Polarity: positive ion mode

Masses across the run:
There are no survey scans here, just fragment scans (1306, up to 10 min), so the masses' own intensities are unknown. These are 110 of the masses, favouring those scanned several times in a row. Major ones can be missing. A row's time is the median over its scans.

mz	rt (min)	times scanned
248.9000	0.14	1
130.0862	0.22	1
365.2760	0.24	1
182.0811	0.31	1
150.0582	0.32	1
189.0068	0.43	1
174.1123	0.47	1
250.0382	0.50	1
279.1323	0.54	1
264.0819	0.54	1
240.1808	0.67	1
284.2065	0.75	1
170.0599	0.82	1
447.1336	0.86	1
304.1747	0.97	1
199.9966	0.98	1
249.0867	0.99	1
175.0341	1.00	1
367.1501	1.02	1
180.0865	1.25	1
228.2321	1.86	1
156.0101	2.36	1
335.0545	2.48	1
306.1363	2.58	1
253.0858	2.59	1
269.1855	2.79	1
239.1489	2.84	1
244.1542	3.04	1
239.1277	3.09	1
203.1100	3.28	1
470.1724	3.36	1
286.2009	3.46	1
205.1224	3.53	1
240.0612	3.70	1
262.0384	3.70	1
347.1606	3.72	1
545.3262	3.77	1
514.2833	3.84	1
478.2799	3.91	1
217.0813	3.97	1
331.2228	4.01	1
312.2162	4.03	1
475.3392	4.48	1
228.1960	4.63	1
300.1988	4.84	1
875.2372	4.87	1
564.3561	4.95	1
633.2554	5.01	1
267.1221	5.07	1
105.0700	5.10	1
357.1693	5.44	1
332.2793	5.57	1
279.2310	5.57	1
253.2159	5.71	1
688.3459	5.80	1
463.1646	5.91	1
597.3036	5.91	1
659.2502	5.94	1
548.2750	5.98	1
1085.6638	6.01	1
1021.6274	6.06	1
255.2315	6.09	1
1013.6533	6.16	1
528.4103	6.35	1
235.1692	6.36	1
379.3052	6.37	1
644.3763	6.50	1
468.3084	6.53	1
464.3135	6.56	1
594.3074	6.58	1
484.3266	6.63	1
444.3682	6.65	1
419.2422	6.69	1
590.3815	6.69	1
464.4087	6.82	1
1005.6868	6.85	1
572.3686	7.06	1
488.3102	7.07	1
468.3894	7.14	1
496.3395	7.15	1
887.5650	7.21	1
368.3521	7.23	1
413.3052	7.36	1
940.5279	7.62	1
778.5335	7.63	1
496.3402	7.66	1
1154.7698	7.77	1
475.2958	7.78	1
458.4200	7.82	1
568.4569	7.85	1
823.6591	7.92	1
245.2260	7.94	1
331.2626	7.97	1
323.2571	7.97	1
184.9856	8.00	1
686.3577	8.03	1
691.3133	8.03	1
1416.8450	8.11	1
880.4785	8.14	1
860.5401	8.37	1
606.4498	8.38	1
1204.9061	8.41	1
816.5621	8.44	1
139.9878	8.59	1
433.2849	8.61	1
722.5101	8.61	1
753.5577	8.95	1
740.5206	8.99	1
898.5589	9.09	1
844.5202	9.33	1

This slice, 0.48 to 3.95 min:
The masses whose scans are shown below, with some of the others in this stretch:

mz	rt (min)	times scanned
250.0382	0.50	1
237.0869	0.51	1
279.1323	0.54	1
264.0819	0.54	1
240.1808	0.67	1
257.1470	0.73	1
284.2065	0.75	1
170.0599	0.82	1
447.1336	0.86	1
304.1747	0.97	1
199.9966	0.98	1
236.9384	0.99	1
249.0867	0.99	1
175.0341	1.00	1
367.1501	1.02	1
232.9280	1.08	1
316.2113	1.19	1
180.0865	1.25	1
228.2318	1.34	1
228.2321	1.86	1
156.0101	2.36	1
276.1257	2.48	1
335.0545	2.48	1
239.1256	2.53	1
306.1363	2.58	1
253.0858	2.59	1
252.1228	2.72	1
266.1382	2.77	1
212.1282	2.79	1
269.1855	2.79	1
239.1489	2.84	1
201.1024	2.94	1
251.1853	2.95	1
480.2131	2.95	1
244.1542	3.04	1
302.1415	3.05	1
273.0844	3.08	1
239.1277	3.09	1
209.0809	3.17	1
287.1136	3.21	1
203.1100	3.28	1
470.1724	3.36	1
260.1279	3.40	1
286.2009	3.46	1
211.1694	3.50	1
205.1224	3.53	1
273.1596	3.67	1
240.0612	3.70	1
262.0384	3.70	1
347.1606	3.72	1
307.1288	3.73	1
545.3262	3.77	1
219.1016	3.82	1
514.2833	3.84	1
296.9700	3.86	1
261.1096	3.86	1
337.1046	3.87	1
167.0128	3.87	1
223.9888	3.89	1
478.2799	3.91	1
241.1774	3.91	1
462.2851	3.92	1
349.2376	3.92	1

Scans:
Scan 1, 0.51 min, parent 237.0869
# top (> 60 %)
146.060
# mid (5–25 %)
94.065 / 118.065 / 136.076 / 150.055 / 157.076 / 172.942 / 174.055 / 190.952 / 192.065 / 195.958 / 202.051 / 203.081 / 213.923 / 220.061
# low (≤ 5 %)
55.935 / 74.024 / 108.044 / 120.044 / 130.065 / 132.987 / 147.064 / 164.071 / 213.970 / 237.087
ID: Assigned product ions: 146.060 C9H8NO+, 136.076 C8H10NO+. Ion C11H13N2O4+, likely [M+H]+ of C11H12N2O4; structure open. Estimated probability 0.93.
Chance of each structure for C11H12N2O4 [M+H]+: O=C(O)C1CC2(OO)c3ccccc3NC2N1 21%; NC(CC12OOC1Nc1ccccc12)C(=O)O 11%; Formylkynurenine, NC(CC(=O)c1ccccc1NC=O)C(=O)O 8%; O=C(O)C1CC2c3ccccc3N(O)C2(O)N1 7%; 2-amino-3-[(3S)-3-hydroperoxyindol-3-yl]propanoic acid, NC(CC1(OO)C=Nc2ccccc21)C(=O)O 6%; not listed 47%

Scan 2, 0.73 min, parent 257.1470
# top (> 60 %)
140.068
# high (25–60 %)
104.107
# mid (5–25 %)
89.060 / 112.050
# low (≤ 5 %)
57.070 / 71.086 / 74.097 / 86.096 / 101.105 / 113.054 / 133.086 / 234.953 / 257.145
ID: Assigned ions: 140.068 C5H11NNaO2+, 104.107 C5H14NO+, 89.060 C4H9O2+. Composition C10H22N2NaO4+; not identified further. Estimated probability 0.97.

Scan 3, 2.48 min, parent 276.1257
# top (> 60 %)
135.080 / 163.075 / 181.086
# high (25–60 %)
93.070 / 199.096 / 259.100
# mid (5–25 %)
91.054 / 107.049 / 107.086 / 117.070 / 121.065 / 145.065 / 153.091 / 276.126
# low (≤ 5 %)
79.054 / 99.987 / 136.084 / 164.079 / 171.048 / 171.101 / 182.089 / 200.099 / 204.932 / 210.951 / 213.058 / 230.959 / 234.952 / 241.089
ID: Fragments: 181.086 C10H13O3+, 163.075 C10H11O2+. Composition C12H22NO4S+; not identified further. Estimated probability 0.99.

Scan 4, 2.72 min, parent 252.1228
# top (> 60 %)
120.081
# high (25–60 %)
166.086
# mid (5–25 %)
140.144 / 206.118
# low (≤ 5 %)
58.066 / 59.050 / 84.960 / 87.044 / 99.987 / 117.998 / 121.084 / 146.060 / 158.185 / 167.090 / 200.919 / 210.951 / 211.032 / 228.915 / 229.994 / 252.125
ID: Peaks explained: 166.086 C9H12NO2+, 120.081 C8H10N+. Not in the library, but it fragments like 3-hydroxypentanoyl phenylalanine (CCC(O)CC(=O)NC(Cc1ccccc1)C(=O)O) offset by -14.0157 = -CH2. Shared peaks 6, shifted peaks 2. Ion C13H18NO4+, neutral C13H17NO4. Likely change: one CH2 fewer (demethylated form or lower homolog). The formula is firmer than the structure.

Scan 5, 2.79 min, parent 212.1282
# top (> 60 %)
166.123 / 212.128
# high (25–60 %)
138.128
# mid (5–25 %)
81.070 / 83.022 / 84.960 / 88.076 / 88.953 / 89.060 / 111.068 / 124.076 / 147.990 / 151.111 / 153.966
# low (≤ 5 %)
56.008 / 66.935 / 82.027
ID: Fragments: 166.123 C10H16NO+, 138.128 C9H16N+, 88.076 C4H10NO+. Composition C11H18NO3+; not identified further. Estimated probability 0.98.

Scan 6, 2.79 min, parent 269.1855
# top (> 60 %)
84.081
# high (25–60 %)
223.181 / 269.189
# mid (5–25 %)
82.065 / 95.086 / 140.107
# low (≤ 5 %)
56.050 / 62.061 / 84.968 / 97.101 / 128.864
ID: Fragment formulas: 223.181 C13H23N2O+, 84.081 C5H10N+. Composition C14H25N2O3+; not identified further. Estimated probability 0.98.

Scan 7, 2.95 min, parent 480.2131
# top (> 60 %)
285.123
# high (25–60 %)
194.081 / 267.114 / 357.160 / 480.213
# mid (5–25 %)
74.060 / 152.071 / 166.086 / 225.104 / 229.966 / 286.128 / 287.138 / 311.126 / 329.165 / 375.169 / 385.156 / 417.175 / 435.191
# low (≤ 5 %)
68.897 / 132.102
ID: Fragment formulas: 435.191 C25H27N2O5+, 357.160 C23H21N2O2+, 285.123 C16H17N2O3+, 267.114 C16H15N2O2+, 194.081 C10H12NO3+, 152.071 C8H10NO2+. Ion C26H30N3O6+, likely [M+H]+ of C26H29N3O6; structure open. Estimated probability 0.93. Class: Tetrapyrroles and derivatives.
Chance of each structure for C26H29N3O6 [M+H]+: C=CC1=C(C)C(=Cc2[nH]c(Cc3[nH]c(C=O)c(C)c3CCC(=O)O)c(CCC(=O)O)c2C)NC1=O 11%; C=CC1=C(C)C(=O)NC1=Cc1[nH]c(Cc2[nH]c(C=O)c(C)c2CCC(=O)O)c(CCC(=O)O)c1C 9%; not listed 80%

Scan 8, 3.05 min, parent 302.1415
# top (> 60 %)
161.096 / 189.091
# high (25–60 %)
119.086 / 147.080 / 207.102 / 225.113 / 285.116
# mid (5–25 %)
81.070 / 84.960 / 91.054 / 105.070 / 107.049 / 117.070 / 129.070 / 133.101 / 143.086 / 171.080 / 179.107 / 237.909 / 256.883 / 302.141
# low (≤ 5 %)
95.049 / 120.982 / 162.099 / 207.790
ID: Assigned product ions: 207.102 C12H15O3+, 189.091 C12H13O2+, 161.096 C11H13O+, 147.080 C10H11O+. Composition C14H24NO4S+; not identified further. Estimated probability 0.92.

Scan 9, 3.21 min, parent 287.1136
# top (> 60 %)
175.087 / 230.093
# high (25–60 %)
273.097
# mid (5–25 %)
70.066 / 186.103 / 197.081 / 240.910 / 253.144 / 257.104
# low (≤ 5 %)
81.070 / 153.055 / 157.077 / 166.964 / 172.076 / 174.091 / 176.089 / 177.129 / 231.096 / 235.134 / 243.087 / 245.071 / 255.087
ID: Assigned product ions: 273.097 C13H13N4O3+, 257.104 C13H13N4O2+, 230.093 C12H12N3O2+, 186.103 C11H12N3+, 175.087 C10H11N2O+, 70.066 C4H8N+. Ion C14H15N4O3+, likely [M+H]+ of C14H14N4O3; structure open. Estimated probability 0.93. Class: Pteridines and derivatives.
Chance of each structure for C14H14N4O3 [M+H]+: 10-(methoxymethyl)-7,8-dimethylbenzo[g]pteridine-2,4-dione, COCn1c2nc(=O)[nH]c(=O)c-2nc2cc(C)c(C)cc21 32%; 10-(2-hydroxyethyl)-7,8-dimethylbenzo[g]pteridine-2,4-dione, Cc1cc2nc3c(=O)[nH]c(=O)nc-3n(CCO)c2cc1C 8%; COCn1c(=O)nc(O)c2nc3cc(C)c(C)cc3nc21 (in silico) 4%; Cc1cc2c(cc1C)[n+]([O-])c1c(=O)n(C)c(=O)nc-1n2C 3%; not listed 53%

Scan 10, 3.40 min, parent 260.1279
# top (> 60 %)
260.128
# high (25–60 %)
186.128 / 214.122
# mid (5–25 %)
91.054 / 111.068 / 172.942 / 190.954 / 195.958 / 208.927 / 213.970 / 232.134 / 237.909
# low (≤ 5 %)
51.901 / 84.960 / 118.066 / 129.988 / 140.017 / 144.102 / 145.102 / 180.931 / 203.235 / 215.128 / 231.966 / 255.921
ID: Peaks explained: 232.134 C14H18NO2+, 214.122 C14H16NO+, 186.128 C13H16N+, 144.102 C7H14NO2+, 118.066 C8H8N+, 91.054 C7H7+. Composition C15H18NO3+; not identified further. Estimated probability 0.96.

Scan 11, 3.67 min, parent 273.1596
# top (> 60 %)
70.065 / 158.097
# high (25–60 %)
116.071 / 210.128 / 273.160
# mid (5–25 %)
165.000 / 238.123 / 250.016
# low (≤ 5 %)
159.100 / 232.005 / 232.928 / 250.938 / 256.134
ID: Assigned ions: 158.097 C11H12N+, 116.071 C5H10NO2+, 70.065 C4H8N+. Ion formula probably C16H21N2O2+. Estimated probability 0.64.

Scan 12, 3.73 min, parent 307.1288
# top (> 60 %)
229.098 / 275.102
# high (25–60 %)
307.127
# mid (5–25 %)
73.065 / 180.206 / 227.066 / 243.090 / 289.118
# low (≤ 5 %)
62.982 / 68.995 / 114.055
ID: Ion C15H19N2O5+, likely [M+H]+ of C15H18N2O5; structure open. Estimated probability 0.87.

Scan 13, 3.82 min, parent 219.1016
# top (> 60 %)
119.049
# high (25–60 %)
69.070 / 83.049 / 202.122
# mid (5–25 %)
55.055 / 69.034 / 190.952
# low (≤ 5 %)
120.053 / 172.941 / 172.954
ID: Peaks explained: 119.049 C8H7O+, 83.049 C5H7O+, 69.070 C5H9+, 55.055 C4H7+. Composition C13H15O3+; not identified further. Estimated probability 0.99.

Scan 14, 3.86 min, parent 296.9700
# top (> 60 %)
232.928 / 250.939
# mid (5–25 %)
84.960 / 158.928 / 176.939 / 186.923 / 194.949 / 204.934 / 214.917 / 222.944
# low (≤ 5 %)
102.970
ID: Likely inorganic or metal-containing ion. Estimated probability 0.80.

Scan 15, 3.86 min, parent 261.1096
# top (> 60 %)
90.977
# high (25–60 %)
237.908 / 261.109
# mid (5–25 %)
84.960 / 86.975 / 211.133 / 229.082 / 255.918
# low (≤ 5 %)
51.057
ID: Ion formula probably C13H18NaO4+. This spectrum alone may not be enough to confirm it. Some main peaks are unassigned, so the spectrum may be mixed.

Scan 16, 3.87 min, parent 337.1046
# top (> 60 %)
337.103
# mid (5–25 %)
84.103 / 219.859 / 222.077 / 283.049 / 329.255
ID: Ion formula probably C18H18NaO5+. A better scan would help confirm this.

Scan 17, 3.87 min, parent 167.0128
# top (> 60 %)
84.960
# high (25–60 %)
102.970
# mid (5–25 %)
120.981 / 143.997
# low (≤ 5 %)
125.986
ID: Likely inorganic or metal-containing ion. Estimated probability 0.80.

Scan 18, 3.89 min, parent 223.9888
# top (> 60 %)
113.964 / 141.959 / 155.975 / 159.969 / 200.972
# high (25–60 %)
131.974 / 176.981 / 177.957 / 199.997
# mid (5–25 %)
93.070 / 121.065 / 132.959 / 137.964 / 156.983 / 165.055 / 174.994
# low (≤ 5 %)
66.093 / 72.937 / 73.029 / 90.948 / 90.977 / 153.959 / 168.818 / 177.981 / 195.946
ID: Likely inorganic or metal-containing ion. Estimated probability 0.80.

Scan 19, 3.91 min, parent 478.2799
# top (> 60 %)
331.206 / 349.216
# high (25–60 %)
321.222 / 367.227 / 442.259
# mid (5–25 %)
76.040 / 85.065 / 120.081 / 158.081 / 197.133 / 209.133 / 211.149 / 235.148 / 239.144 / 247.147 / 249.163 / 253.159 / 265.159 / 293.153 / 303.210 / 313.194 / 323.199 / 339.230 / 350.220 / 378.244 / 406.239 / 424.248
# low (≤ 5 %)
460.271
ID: Assigned product ions: 349.216 C24H29O2+, 331.206 C24H27O+. Ion C26H40NO7+, likely [M+H]+ of C26H39NO7; structure open. Estimated probability 0.91. Class: Steroids and steroid derivatives.

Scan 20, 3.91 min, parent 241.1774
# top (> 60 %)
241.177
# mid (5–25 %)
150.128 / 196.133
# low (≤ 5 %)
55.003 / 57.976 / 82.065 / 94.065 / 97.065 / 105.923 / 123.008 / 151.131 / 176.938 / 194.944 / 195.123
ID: No annotation.

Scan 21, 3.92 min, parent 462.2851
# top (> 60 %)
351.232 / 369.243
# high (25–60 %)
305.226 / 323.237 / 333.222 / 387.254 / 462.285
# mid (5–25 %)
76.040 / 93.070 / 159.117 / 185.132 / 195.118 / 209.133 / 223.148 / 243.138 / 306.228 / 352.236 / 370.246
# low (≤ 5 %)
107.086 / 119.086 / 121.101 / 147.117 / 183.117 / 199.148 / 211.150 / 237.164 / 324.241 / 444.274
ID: Ion C26H40NO6+, likely [M+H]+ of C26H39NO6; structure open. Estimated probability 0.94. Class: Steroids and steroid derivatives.
Chance of each structure for C26H39NO6 [M+H]+: CC(CCC(=O)NCC(=O)O)C1CCC2C3C(=O)CC4CC(O)CCC4(C)C3CC(=O)C12C (in silico) 19%; not listed 81%

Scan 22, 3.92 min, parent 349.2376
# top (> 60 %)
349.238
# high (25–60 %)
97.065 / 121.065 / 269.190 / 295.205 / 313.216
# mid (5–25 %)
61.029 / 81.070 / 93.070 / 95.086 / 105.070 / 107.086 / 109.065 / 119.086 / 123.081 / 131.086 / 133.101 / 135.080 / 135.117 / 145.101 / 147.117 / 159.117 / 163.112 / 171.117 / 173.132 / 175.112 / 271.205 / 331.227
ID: Mass differences fit H2O to 331.227, 2 H2O to 313.216, 3 H2O to 295.205. Assigned product ions: 121.065 C8H9O+, 97.065 C6H9O+. [M+H]+ of C21H32O4; best candidate, uncertain: 20beta-dihydrocorticosterone, CC12CCC(=O)C=C1CCC1C2C(O)CC2(C)C(C(O)CO)CCC12. Estimated probability 0.53. Class: Steroids and steroid derivatives.
Chance of each structure for C21H32O4 [M+H]+: 20beta-dihydrocorticosterone, CC12CCC(=O)C=C1CCC1C2C(O)CC2(C)C(C(O)CO)CCC12 53%; CC12CCC3C(CCC4=CC(=O)CC(O)C43C)C1CCC2C(O)CO 5%; not listed 42%

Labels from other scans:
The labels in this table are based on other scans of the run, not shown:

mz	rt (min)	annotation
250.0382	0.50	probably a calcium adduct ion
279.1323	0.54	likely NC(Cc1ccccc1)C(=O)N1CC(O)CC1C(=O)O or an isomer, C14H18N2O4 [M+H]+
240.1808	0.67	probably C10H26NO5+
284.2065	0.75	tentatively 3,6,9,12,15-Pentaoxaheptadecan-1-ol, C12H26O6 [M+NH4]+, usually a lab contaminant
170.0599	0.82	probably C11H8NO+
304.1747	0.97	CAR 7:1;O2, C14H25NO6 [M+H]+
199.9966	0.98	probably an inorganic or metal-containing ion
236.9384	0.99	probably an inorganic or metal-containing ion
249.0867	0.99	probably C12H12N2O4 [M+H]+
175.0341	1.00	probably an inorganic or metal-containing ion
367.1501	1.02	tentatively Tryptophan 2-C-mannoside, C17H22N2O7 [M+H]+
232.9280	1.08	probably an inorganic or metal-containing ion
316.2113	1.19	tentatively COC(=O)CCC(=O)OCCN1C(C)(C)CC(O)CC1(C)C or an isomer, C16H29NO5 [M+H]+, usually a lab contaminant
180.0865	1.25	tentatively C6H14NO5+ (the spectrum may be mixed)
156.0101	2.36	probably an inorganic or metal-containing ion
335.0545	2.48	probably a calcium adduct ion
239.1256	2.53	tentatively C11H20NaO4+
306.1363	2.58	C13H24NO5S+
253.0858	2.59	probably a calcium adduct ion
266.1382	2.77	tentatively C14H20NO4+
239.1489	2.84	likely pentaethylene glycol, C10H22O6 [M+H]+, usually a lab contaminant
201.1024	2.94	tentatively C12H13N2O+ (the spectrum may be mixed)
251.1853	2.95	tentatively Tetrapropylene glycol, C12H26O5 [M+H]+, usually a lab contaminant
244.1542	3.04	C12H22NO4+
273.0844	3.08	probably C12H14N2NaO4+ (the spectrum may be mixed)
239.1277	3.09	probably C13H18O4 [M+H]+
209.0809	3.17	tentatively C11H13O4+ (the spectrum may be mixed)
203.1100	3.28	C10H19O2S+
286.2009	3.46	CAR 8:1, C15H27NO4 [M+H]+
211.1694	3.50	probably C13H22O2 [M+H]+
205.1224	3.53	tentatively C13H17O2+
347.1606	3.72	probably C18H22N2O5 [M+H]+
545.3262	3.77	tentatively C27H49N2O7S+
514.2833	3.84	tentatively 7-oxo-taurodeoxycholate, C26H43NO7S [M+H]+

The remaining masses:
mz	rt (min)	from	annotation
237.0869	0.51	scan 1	probably C11H12N2O4 [M+H]+
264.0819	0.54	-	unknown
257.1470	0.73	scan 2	C10H22N2NaO4+
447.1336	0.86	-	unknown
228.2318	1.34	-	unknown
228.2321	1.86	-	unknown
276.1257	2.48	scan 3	C12H22NO4S+
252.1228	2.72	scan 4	C13H18NO4+
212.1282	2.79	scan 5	C11H18NO3+
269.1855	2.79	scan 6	C14H25N2O3+
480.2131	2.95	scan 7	probably C26H29N3O6 [M+H]+
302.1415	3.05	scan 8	C14H24NO4S+
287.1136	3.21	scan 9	probably C14H14N4O3 [M+H]+
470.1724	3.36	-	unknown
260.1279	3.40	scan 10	C15H18NO3+
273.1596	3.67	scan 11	tentatively C16H21N2O2+
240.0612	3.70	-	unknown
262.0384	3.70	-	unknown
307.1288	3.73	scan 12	probably C15H18N2O5 [M+H]+
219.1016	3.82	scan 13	C13H15O3+
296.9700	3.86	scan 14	probably an inorganic or metal-containing ion
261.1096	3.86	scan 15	tentatively C13H18NaO4+ (the spectrum may be mixed)
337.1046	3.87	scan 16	tentatively C18H18NaO5+
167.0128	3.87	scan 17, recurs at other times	probably an inorganic or metal-containing ion (perhaps background, or a peak's tail)
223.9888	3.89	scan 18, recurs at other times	probably an inorganic or metal-containing ion (perhaps background, or a peak's tail)
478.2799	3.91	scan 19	probably C26H39NO7 [M+H]+
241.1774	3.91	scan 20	unknown
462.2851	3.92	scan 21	probably C26H39NO6 [M+H]+
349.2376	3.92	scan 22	tentatively 20beta-dihydrocorticosterone, C21H32O4 [M+H]+